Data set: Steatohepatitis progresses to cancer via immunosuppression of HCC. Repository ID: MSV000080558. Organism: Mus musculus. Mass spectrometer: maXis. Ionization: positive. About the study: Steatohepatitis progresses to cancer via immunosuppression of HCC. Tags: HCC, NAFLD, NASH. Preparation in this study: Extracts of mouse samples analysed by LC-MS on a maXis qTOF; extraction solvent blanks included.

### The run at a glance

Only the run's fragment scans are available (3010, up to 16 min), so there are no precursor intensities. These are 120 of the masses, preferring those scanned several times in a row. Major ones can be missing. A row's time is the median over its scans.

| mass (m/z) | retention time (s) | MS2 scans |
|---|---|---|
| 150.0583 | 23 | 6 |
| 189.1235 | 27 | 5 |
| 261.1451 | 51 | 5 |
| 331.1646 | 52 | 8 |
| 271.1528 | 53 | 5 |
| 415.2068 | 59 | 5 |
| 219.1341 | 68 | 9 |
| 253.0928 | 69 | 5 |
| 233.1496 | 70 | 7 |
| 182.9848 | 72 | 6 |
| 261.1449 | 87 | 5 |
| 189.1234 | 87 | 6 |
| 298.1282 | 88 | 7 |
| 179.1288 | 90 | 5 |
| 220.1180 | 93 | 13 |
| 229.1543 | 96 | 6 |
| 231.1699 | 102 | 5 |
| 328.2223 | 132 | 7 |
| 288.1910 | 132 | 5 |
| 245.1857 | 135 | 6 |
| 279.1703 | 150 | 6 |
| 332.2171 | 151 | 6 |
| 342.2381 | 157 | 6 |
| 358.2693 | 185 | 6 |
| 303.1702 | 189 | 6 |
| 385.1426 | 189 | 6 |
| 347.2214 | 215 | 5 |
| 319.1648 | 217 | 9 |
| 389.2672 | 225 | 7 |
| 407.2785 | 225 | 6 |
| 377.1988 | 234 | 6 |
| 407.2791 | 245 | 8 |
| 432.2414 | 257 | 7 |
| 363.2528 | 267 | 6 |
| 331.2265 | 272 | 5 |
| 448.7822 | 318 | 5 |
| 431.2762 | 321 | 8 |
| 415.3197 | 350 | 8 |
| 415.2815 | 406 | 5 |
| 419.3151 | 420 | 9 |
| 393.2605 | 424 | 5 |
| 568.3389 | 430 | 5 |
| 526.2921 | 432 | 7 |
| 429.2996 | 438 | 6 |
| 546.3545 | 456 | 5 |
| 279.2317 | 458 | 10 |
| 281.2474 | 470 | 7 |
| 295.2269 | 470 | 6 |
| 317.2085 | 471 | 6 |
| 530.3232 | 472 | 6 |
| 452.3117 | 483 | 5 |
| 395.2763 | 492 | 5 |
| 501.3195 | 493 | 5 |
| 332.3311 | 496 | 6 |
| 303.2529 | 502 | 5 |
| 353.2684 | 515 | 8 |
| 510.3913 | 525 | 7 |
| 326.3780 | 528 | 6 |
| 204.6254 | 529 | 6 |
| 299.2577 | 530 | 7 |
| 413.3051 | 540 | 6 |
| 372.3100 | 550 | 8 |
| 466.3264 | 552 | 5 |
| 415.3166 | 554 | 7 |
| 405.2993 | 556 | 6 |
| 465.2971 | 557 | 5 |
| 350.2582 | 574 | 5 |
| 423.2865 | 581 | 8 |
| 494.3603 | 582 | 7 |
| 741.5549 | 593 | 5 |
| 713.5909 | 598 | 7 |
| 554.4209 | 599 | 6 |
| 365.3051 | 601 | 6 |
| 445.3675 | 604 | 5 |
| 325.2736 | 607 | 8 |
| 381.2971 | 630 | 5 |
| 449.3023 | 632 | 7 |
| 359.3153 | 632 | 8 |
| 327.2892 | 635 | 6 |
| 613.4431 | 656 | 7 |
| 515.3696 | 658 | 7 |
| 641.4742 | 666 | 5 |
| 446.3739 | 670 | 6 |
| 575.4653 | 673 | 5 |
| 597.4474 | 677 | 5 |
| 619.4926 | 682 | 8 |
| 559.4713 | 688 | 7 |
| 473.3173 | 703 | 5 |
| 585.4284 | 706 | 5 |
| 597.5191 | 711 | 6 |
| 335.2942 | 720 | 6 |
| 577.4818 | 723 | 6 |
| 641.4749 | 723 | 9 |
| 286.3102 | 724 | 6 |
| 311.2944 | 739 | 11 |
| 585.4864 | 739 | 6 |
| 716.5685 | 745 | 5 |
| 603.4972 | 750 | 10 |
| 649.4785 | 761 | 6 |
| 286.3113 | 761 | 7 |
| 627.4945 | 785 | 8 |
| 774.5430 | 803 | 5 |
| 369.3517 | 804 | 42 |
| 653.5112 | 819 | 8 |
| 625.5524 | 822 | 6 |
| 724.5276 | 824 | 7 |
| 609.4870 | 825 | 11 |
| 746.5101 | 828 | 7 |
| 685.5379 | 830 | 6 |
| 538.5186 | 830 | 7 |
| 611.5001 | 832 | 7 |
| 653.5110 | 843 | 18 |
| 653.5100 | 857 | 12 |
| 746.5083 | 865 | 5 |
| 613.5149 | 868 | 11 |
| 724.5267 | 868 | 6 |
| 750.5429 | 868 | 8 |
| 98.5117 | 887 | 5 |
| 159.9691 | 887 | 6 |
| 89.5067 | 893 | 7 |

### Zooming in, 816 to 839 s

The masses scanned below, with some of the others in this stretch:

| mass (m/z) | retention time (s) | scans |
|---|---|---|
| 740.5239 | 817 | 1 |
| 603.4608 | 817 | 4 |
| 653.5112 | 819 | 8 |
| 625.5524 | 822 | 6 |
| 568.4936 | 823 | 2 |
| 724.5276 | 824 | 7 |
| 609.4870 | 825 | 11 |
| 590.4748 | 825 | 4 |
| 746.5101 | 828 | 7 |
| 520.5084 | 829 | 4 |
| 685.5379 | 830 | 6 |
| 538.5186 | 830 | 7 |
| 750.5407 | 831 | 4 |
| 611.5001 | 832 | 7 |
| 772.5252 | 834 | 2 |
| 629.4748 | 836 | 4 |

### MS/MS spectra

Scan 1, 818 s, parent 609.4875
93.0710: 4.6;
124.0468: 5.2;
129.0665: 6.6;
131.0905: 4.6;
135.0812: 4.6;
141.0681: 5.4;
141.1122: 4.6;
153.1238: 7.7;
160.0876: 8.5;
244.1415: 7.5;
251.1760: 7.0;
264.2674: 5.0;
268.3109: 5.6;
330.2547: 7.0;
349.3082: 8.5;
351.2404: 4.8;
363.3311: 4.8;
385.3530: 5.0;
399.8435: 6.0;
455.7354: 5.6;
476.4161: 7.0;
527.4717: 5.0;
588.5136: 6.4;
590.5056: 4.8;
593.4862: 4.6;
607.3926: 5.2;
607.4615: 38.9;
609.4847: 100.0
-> Tentative composition C40H65O4+. This scan alone may not settle the call.

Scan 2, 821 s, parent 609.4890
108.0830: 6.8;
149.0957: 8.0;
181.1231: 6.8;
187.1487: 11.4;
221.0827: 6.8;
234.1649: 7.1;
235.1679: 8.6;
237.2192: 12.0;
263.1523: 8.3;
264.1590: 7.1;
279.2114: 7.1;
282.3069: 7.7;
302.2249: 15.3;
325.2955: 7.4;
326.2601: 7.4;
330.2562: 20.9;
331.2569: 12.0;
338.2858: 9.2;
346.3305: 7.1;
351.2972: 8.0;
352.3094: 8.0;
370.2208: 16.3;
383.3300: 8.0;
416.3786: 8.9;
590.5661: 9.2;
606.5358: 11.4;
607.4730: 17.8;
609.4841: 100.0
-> Tentative composition C40H65O4+. This scan alone may not settle the call.

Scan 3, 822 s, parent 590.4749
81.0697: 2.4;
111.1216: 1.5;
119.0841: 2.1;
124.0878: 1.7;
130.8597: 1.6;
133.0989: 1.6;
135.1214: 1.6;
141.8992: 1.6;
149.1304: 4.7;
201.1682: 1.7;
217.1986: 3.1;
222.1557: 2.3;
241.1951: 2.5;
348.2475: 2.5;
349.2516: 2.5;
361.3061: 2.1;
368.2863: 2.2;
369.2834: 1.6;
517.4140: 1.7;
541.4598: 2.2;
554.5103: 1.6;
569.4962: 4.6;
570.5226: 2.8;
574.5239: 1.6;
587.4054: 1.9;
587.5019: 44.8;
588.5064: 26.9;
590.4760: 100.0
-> Tentative composition C36H64NO5+. This scan alone may not settle the call.

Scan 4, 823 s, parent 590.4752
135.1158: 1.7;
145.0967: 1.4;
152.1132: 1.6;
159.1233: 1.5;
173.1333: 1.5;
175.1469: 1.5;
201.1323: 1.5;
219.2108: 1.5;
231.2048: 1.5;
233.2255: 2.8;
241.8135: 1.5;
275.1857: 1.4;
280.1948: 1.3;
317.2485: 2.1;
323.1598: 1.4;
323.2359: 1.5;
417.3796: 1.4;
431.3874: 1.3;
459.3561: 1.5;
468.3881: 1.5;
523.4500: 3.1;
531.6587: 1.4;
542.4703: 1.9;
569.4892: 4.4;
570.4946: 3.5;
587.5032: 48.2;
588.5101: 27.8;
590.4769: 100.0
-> Tentative composition C34H65NNaO5+.

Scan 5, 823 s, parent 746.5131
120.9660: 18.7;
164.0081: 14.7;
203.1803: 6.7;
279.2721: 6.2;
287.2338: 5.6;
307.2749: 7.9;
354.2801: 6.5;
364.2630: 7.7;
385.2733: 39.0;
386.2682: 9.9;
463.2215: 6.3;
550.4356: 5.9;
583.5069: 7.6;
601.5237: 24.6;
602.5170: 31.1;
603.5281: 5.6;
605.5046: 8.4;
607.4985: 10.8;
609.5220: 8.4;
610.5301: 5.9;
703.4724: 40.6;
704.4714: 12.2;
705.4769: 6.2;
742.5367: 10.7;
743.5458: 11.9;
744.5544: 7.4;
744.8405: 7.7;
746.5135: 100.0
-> Tentative composition C43H73NO7P+. This scan alone may not settle the call.

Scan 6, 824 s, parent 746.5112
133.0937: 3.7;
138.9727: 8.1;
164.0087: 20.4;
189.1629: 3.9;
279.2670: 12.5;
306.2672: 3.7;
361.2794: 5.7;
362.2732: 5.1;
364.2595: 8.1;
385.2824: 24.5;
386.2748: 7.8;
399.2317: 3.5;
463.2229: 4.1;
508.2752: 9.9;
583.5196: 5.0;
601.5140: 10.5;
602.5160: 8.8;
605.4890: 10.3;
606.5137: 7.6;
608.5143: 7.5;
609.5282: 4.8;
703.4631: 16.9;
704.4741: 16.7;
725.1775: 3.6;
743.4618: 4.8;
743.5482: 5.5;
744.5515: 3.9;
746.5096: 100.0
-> Tentative composition C41H74NNaO7P+. This scan alone may not settle the call.

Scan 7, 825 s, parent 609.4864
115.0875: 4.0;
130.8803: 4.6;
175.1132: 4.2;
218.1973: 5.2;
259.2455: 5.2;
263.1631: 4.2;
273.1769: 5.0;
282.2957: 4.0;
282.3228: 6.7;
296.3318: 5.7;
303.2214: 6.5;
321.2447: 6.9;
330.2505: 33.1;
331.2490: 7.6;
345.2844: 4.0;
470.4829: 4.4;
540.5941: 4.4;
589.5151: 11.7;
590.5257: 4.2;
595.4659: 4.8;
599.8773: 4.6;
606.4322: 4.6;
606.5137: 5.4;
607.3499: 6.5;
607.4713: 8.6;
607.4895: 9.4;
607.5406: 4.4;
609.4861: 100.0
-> Tentative composition C40H65O4+. This scan alone may not settle the call.

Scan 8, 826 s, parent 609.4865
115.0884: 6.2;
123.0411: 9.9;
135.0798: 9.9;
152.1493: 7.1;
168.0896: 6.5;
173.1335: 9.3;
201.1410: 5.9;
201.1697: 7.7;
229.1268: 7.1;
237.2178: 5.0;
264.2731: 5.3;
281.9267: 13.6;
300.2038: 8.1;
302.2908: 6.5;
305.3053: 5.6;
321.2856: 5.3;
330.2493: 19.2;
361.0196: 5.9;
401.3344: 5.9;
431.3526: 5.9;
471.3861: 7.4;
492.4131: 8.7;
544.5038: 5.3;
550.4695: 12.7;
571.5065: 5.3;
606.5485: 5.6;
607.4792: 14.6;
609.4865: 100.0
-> Tentative composition C40H65O4+. This scan alone may not settle the call.

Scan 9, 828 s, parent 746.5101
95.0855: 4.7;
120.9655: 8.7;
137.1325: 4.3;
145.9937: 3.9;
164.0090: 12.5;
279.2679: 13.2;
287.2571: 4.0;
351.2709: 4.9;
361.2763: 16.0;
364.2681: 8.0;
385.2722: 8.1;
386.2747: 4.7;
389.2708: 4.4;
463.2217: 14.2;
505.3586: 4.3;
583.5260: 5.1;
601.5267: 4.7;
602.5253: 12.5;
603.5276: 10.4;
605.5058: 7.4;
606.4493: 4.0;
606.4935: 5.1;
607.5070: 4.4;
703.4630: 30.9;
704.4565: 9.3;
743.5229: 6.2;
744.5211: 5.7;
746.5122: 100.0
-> Tentative composition C41H74NNaO7P+.

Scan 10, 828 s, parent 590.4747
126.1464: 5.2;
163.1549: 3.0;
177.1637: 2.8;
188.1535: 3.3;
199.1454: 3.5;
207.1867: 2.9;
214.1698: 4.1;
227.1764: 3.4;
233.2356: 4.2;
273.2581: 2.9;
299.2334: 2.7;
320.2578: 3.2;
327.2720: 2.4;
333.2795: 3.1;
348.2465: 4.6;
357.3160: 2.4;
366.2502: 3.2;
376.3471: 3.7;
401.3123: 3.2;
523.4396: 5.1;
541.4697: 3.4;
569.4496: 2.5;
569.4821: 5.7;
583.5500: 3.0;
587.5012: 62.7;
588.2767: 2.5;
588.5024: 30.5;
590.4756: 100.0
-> Tentative composition C36H64NO5+. This scan alone may not settle the call.

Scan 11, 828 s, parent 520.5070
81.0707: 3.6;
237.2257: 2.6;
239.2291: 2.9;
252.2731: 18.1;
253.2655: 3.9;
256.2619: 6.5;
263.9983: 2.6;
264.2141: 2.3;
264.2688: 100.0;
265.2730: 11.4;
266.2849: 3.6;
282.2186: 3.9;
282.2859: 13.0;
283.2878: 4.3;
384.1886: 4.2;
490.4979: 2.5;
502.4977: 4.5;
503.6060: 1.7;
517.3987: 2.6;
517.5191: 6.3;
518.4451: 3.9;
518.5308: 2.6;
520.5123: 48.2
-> The ion is C34H66NO2+. (p = 0.98). Class: Sphingolipids. This scan alone may not settle the call.
Assigned peaks:
  264.2688: C18H34N+
  502.4977: C34H64NO+
  520.5123: C34H66NO2+ (precursor)

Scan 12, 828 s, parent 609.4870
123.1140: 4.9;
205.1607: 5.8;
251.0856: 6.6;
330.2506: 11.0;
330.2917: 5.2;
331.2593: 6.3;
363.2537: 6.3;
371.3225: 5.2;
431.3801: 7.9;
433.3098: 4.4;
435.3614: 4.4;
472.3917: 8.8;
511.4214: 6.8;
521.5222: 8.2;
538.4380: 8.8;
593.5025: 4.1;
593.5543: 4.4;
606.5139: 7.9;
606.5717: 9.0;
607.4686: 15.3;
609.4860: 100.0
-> Tentative composition C40H65O4+.

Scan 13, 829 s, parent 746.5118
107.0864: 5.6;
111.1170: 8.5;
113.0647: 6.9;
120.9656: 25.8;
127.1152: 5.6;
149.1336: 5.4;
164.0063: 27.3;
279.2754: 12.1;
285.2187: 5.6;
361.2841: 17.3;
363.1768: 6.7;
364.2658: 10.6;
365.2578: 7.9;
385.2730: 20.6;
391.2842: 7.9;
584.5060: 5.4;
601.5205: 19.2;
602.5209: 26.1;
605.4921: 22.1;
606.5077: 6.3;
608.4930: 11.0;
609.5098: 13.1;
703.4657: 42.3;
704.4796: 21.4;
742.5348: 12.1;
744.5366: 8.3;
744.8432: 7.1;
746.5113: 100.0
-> Tentative composition C41H74NNaO7P+. Another ion of the same compound would help confirm this.

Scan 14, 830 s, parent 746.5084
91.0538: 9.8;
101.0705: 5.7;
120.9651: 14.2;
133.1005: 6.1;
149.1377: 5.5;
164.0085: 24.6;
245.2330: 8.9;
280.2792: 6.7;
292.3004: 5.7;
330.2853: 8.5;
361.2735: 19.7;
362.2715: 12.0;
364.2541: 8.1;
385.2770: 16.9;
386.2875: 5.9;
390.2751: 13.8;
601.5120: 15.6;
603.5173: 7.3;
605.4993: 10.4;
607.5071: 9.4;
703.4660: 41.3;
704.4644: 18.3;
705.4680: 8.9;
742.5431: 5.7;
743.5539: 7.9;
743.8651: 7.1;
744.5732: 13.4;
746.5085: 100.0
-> Tentative composition C41H74NNaO7P+. (p = 0.58). Class: Glycerophospholipids.
Assigned peaks:
  91.0538: C7H7+
  133.1005: C10H13+
  164.0085: C2H8NNaO4P+
  292.3004: C20H38N+
  361.2735: C23H37O3+
  385.2770: C28H35N+•
  703.4660: C39H69NaO7P+
  704.4644: C38H68NNaO7P+
  746.5085: C41H74NNaO7P+ (precursor)

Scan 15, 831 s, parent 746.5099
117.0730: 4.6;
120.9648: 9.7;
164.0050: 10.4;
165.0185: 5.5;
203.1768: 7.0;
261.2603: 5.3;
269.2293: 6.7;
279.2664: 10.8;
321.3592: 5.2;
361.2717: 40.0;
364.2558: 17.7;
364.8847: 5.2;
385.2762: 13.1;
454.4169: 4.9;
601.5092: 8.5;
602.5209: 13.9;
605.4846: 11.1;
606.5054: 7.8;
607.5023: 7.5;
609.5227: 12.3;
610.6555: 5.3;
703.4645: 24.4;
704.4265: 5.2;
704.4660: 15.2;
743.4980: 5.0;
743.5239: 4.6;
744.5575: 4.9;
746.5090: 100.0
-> Tentative composition C43H73NO7P+.

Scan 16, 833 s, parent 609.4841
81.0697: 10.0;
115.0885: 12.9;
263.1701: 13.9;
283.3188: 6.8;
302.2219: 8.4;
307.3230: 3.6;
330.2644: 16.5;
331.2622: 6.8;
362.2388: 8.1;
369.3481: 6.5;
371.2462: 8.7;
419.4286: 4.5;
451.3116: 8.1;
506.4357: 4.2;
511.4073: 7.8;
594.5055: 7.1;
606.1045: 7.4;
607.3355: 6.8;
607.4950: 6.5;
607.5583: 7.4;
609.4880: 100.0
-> Tentative composition C40H65O4+. This scan alone may not settle the call.

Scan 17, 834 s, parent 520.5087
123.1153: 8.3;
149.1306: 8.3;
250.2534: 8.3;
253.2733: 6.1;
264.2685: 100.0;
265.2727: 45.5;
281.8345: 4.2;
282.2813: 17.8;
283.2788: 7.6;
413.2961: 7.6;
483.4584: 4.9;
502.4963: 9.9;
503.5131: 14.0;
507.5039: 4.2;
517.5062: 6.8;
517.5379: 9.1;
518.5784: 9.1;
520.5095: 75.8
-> The ion is C34H66NO2+. (p = 0.97). Class: Sphingolipids. This scan alone may not settle the call.
Assigned peaks:
  250.2534: C17H32N+
  264.2685: C18H34N+
  502.4963: C34H64NO+
  520.5095: C34H66NO2+ (precursor)

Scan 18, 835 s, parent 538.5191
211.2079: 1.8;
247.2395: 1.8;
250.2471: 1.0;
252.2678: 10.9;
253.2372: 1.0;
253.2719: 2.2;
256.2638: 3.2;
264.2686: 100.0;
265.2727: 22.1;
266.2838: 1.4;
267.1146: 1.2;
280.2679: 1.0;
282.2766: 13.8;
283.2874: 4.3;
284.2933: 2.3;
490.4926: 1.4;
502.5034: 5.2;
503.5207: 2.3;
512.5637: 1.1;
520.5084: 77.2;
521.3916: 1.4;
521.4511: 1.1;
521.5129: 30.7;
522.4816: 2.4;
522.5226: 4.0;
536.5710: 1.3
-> Cer 18:1;O2/16:0, C34H67NO3, [M+H]+ (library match). Double-bond positions are not determined. Belongs to ceramide.
Assigned peaks:
  252.2678: C17H34N+
  256.2638: C16H34NO+
  264.2686: C18H34N+
  520.5084: C34H66NO2+

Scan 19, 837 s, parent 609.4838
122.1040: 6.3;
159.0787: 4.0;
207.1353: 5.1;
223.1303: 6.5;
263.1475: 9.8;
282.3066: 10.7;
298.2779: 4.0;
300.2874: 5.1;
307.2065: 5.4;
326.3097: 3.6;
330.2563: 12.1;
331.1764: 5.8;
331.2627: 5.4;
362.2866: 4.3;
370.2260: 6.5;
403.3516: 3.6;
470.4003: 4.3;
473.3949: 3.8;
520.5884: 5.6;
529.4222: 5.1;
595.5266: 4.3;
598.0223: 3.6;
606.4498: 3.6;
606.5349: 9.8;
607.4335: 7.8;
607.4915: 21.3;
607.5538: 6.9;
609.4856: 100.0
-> Tentative composition C38H66NaO4+. Another ion of the same compound would help confirm this.

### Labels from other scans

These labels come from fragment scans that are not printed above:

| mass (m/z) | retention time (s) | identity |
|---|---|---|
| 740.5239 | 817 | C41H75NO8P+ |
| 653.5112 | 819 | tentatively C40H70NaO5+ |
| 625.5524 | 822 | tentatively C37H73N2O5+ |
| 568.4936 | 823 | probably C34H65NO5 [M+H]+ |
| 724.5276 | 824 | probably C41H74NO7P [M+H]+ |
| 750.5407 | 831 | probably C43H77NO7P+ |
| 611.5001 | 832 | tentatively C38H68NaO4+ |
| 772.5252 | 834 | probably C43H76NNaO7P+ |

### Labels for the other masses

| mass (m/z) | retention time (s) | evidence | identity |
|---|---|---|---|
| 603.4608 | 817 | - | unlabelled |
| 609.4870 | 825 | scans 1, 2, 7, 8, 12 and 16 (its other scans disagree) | tentatively C40H65O4+ |
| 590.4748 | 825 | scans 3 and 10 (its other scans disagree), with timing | tentatively C36H64NO5+, though it may just be [M+Na]+ of the molecule that gives 568.4936 (C34H65NO5) |
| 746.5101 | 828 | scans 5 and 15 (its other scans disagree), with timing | tentatively C43H73NO7P+, though it may just be [M+Na]+ of the molecule that gives 724.5276 (C41H74NO7P) |
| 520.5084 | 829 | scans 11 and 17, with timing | probably [M+H-H2O]+ of the molecule that gives 538.5186 (putatively Cer 18:1;O2/16:0) |
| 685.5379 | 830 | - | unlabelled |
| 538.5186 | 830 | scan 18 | putatively Cer 18:1;O2/16:0, C34H67NO3 [M+H]+ |
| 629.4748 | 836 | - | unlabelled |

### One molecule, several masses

- At 830 s, 2 masses probably come from one molecule, putatively Cer 18:1;O2/16:0 (C34H67NO3): 538.5186 [M+H]+ and 520.5084 [M+H-H2O]+.